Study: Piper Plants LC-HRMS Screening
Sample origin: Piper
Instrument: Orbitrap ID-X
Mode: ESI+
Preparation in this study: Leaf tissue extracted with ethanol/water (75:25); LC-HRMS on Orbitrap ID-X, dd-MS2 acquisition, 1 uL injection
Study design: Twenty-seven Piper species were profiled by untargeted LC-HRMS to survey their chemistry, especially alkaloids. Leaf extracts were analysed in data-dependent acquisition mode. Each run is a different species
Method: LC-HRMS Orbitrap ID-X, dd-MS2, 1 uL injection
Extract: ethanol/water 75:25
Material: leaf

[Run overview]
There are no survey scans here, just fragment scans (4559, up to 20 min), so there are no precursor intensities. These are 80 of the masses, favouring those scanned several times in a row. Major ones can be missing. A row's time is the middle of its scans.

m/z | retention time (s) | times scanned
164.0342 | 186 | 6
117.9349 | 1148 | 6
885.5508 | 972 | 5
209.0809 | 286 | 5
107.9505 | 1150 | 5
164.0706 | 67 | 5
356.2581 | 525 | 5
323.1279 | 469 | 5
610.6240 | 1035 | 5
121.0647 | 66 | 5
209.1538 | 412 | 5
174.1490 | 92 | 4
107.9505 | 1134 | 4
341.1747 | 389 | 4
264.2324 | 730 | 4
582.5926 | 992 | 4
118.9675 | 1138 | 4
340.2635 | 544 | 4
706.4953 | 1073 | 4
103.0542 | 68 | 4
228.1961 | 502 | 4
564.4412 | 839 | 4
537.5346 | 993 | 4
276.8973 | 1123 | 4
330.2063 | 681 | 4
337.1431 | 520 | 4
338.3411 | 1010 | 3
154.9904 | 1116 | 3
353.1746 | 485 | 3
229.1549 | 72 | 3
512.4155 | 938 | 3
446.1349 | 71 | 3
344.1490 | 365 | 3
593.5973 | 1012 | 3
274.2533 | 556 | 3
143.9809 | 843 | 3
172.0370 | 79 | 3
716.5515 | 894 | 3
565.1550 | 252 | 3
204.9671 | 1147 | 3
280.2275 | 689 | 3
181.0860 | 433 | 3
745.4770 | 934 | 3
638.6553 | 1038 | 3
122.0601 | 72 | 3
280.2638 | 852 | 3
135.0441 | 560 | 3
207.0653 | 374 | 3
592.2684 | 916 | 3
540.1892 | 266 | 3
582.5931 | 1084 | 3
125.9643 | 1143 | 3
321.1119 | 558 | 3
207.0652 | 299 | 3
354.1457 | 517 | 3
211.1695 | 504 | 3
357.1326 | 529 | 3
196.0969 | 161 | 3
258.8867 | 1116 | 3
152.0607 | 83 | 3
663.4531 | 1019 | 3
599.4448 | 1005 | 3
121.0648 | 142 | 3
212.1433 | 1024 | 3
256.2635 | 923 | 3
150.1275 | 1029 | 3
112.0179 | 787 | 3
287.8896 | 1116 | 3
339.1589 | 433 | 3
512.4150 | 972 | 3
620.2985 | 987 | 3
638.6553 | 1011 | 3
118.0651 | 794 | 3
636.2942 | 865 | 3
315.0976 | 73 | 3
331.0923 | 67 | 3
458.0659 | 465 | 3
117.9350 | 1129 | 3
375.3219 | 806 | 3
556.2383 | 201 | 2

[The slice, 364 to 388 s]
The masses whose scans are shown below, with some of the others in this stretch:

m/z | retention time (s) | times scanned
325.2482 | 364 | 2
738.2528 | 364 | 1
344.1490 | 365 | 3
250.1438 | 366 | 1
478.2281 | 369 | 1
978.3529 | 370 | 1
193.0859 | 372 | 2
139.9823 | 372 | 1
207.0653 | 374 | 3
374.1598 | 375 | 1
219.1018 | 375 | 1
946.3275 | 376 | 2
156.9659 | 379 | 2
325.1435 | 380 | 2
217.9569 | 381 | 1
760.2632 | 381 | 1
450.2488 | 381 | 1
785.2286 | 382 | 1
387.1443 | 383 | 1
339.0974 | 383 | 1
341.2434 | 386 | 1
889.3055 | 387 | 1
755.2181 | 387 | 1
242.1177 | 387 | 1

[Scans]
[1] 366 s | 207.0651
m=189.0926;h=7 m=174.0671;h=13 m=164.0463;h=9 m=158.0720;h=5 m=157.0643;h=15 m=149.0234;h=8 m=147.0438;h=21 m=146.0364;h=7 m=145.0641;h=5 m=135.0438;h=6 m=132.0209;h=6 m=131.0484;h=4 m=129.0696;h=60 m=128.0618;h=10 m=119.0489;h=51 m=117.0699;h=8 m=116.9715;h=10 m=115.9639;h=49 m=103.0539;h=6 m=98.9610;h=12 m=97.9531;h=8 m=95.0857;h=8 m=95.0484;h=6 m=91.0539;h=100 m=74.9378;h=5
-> The ion is C11H11O4+. Estimated probability 1.00.
Chance of each structure:
Sinapic acid, COc1cc(C=CC(=O)O)cc(OC)c1O as [M+H-H2O]+ (0.08)
3-(4-hydroxy-3,5-dimethoxyphenyl)prop-2-ynal, COc1cc(C#CC=O)cc(OC)c1O as [M+H]+ (0.06)
2-hydroxy-3-methoxy-5-(3-oxoprop-1-enyl)benzaldehyde, COc1cc(C=CC=O)cc(C=O)c1O as [M+H]+ (0.03)
other (0.83)
Peaks:
91.0539 C7H7+ loss of C4H4O4
95.0484 C6H7O+ loss of C5H4O3
103.0539 C8H7+ loss of C3H4O4
117.0699 C9H9+ loss of C2H2O4
119.0489 C8H7O+ loss of C3H4O3
129.0696 C10H9+ loss of CH2O4
131.0484 C9H7O+ loss of C2H4O3
135.0438 C8H7O2+ loss of C3H4O2
145.0641 C10H9O+ loss of CH2O3
147.0438 C9H7O2+ loss of C2H4O2
149.0234 C8H5O3+ loss of C3H6O

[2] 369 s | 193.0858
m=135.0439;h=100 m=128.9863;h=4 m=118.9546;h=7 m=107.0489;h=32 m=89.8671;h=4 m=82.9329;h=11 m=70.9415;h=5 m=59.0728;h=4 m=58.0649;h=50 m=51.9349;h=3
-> The ion is C11H13O3+. Estimated probability 1.00.
Chance of each structure for C11H12O3 [M+H]+:
Piperonyl acetone, CC(=O)CCc1ccc2c(c1)OCO2 (0.19)
other (0.81)
Peaks:
107.0489 C7H7O+ loss of C4H6O2
135.0439 C8H7O2+ loss of C3H6O

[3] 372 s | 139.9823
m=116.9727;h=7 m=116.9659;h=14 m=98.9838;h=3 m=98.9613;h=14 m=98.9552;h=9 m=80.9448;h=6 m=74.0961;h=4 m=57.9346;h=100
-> Likely inorganic or metal-containing ion. Estimated probability 0.80.

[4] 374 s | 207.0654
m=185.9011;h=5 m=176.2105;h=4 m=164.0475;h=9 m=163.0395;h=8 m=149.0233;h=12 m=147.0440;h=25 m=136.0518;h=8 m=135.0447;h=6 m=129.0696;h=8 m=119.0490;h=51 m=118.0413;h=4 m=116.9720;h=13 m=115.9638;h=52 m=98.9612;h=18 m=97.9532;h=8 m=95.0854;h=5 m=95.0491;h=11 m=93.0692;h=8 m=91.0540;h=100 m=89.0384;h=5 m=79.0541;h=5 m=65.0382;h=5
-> The ion is C11H11O4+. Estimated probability 1.00.
Peaks:
65.0382 C5H5+ loss of C6H6O4
79.0541 C6H7+ loss of C5H4O4
89.0384 C7H5+ loss of C4H6O4
91.0540 C7H7+ loss of C4H4O4
93.0692 C7H9+ loss of C4H2O4
95.0491 C6H7O+ loss of C5H4O3
119.0490 C8H7O+ loss of C3H4O3
129.0696 C10H9+ loss of CH2O4
135.0447 C8H7O2+ loss of C3H4O2
147.0440 C9H7O2+ loss of C2H4O2
149.0233 C8H5O3+ loss of C3H6O
163.0395 C9H7O3+ loss of C2H4O

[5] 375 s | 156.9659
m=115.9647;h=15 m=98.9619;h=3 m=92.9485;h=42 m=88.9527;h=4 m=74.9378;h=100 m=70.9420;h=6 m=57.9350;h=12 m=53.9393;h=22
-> Likely inorganic or metal-containing ion. Estimated probability 0.80.

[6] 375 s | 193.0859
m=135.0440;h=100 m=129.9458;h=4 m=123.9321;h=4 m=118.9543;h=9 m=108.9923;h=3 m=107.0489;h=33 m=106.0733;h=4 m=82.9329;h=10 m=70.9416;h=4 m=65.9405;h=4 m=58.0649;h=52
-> The ion is C11H13O3+. Estimated probability 1.00.
Chance of each structure for C11H12O3 [M+H]+:
Piperonyl acetone, CC(=O)CCc1ccc2c(c1)OCO2 (0.19)
other (0.81)
Peaks:
107.0489 C7H7O+ loss of C4H6O2
135.0440 C8H7O2+ loss of C3H6O

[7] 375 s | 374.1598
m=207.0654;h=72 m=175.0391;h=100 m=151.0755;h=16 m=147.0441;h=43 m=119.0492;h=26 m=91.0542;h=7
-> The ion is C20H24NO6+. Estimated probability 1.00. Class: Cinnamic acids and derivatives.
Peaks:
91.0542 C7H7+
119.0492 C8H7O+
147.0441 C9H7O2+
151.0755 C9H11O2+
175.0391 C10H7O3+ loss of C10H17NO3
207.0654 C11H11O4+ loss of C9H13NO2

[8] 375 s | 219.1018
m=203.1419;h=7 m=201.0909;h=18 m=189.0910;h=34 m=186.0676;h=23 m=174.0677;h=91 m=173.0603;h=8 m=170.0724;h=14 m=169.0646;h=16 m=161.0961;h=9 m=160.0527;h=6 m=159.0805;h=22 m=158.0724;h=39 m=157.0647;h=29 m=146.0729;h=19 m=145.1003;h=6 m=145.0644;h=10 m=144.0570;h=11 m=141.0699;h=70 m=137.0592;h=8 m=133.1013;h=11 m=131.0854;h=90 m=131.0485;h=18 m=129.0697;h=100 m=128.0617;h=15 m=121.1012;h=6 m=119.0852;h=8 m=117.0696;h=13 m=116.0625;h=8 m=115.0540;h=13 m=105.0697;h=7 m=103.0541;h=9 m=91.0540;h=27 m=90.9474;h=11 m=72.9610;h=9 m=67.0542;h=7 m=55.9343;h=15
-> The ion is C13H15O3+. Estimated probability 1.00.
Peaks:
67.0542 C5H7+ loss of C8H8O3
91.0540 C7H7+ loss of C6H8O3
103.0541 C8H7+ loss of C5H8O3
105.0697 C8H9+ loss of C5H6O3
115.0540 C9H7+ loss of C4H8O3
117.0696 C9H9+ loss of C4H6O3
119.0852 C9H11+ loss of C4H4O3
121.1012 C9H13+ loss of C4H2O3
128.0617 C10H8+•
129.0697 C10H9+ loss of C3H6O3
131.0485 C9H7O+ loss of C4H8O2
131.0854 C10H11+ loss of C3H4O3
133.1013 C10H13+ loss of C3H2O3
137.0592 C8H9O2+ loss of C5H6O
141.0699 C11H9+ loss of C2H6O3
144.0570 C10H8O+•
145.0644 C10H9O+ loss of C3H6O2
145.1003 C11H13+ loss of C2H2O3
146.0729 C10H10O+•
157.0647 C11H9O+ loss of C2H6O2
158.0724 C11H10O+•
159.0805 C11H11O+ loss of C2H4O2
161.0961 C11H13O+ loss of C2H2O2
169.0646 C12H9O+
170.0724 C12H10O+•
173.0603 C11H9O2+ loss of C2H6O
174.0677 C11H10O2+•
186.0676 C12H10O2+•
189.0910 C12H13O2+ loss of CH2O
201.0909 C13H13O2+ loss of H2O

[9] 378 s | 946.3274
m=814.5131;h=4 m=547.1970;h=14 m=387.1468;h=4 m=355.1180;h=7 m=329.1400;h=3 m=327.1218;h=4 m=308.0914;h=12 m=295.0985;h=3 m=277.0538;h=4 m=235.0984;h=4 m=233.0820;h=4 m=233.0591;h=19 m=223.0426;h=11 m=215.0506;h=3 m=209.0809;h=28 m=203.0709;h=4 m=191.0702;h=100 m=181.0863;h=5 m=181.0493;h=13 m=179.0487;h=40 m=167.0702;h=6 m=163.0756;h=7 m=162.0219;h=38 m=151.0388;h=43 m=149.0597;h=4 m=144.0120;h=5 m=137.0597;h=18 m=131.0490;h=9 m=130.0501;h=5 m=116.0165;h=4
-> By mass alone: 167.0702 C9H11O3+, 137.0597 C8H9O2+, 130.0501 C5H8NO3+.

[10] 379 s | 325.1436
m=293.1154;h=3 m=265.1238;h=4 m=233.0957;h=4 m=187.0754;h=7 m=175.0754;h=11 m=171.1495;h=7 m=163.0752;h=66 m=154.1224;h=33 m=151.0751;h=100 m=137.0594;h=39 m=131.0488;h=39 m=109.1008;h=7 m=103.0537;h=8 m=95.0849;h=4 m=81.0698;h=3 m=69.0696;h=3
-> The ion is C20H21O4+. Estimated probability 1.00.
Peaks:
95.0849 C7H11+
103.0537 C8H7+
109.1008 C8H13+
131.0488 C9H7O+ loss of C11H14O3
137.0594 C8H9O2+ loss of C12H12O2
151.0751 C9H11O2+ loss of C11H10O2
163.0752 C10H11O2+ loss of C10H10O2
175.0754 C11H11O2+ loss of C9H10O2
187.0754 C12H11O2+ loss of C8H10O2
233.0957 C17H13O+ loss of C3H8O3

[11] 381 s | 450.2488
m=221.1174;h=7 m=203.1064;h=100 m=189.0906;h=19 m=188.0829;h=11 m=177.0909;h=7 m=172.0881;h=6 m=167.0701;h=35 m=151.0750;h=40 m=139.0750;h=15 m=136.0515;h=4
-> Likely formula C24H32O7 ([M+NH4]+, ion C24H36NO7+). Estimated probability 0.94.
Chance of each structure for C24H32O7 [M+NH4]+:
CCOC(c1ccc(OC)c(OC)c1)C1COC(c2ccc(OC)c(OC)c2)C1CO (in silico) (0.07)
2,5-bis(3,4-dimethoxyphenyl)-3,4-bis(methoxymethyl)oxolane, COCC1C(c2ccc(OC)c(OC)c2)OC(c2ccc(OC)c(OC)c2)C1COC (0.06)
COCC1C(c2ccc(OC)c(OC)c2)c2cc(OC)c(OC)cc2CC1(O)COC (0.03)
other (0.84)
Peaks:
139.0750 C8H11O2+
151.0750 C9H11O2+
167.0701 C9H11O3+
177.0909 C11H13O2+
188.0829 C12H12O2+•
189.0906 C12H13O2+
203.1064 C13H15O2+
221.1174 C13H17O3+

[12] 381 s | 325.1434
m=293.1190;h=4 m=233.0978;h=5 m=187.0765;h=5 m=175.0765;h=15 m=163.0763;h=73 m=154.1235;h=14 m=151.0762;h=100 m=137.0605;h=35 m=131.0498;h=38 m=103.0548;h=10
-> Best ion formula, uncertain: C20H21O4+. Another ion of the same compound would help confirm this.

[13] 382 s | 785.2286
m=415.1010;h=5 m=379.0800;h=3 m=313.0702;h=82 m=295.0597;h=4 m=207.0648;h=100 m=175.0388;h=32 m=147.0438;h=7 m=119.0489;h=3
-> The ion is C38H41O18+. Estimated probability 1.00. Class: Flavonoids.
Peaks:
147.0438 C9H7O2+
175.0388 C10H7O3+
207.0648 C11H11O4+
295.0597 C17H11O5+
313.0702 C17H13O6+
415.1010 C21H19O9+

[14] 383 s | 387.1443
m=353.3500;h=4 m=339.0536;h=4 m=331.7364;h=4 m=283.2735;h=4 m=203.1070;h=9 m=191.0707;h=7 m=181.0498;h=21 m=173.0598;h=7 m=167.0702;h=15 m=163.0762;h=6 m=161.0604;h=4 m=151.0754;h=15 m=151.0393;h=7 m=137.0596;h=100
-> The ion is C21H23O7+. Estimated probability 1.00.
Peaks:
137.0596 C8H9O2+
151.0393 C8H7O3+
151.0754 C9H11O2+
161.0604 C10H9O2+
167.0702 C9H11O3+
173.0598 C11H9O2+
181.0498 C9H9O4+
191.0707 C11H11O3+ loss of C10H12O4
203.1070 C13H15O2+ loss of C8H8O5

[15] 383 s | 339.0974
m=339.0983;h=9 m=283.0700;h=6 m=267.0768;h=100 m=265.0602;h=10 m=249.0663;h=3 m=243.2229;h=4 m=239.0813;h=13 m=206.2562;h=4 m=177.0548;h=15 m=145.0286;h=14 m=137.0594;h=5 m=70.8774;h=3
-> Best ion formula, uncertain: C18H15N2O5+. Estimated probability 0.51.
Peaks:
137.0594 C8H9O2+
145.0286 C9H5O2+ loss of C9H10N2O3
177.0548 C10H9O3+ loss of C8H6N2O2
239.0813 C14H11N2O2+ loss of C4H4O3
265.0602 C15H9N2O3+ loss of C3H6O2
267.0768 C15H11N2O3+ loss of C3H4O2
283.0700 C15H11N2O4+ loss of C3H4O
339.0983 C18H15N2O5+ precursor

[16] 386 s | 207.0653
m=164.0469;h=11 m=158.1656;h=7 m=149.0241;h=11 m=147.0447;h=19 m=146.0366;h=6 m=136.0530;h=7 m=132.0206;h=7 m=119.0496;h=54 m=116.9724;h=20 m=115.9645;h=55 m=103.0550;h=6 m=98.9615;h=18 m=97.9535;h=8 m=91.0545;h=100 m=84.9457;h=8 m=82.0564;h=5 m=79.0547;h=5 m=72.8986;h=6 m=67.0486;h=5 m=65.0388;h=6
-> The ion is C11H11O4+. Estimated probability 1.00.
Peaks:
65.0388 C5H5+ loss of C6H6O4
79.0547 C6H7+ loss of C5H4O4
91.0545 C7H7+ loss of C4H4O4
103.0550 C8H7+ loss of C3H4O4
119.0496 C8H7O+ loss of C3H4O3
147.0447 C9H7O2+ loss of C2H4O2
164.0469 C9H8O3+•

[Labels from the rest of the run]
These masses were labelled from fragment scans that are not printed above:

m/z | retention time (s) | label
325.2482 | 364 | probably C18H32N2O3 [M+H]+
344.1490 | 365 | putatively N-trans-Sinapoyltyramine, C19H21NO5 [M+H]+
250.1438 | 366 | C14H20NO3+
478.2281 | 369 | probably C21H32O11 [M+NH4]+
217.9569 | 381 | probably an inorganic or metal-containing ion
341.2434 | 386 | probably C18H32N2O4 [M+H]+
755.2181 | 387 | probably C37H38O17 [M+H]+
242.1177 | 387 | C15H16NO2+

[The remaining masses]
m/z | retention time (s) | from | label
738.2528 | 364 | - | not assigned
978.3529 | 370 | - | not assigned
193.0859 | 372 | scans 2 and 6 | C11H13O3+
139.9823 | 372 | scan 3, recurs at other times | probably an inorganic or metal-containing ion (perhaps background, or a peak's tail)
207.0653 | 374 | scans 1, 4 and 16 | C11H11O4+
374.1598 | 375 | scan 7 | C20H24NO6+
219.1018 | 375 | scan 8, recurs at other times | C13H15O3+ (perhaps background, or a peak's tail)
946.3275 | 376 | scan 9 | not assigned
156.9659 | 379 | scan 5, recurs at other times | probably an inorganic or metal-containing ion (perhaps background, or a peak's tail)
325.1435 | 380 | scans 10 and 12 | C20H21O4+
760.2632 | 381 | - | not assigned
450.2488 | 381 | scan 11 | probably C24H32O7 [M+NH4]+
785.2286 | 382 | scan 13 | C38H41O18+
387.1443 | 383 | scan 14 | C21H23O7+
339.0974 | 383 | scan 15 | tentatively C18H15N2O5+
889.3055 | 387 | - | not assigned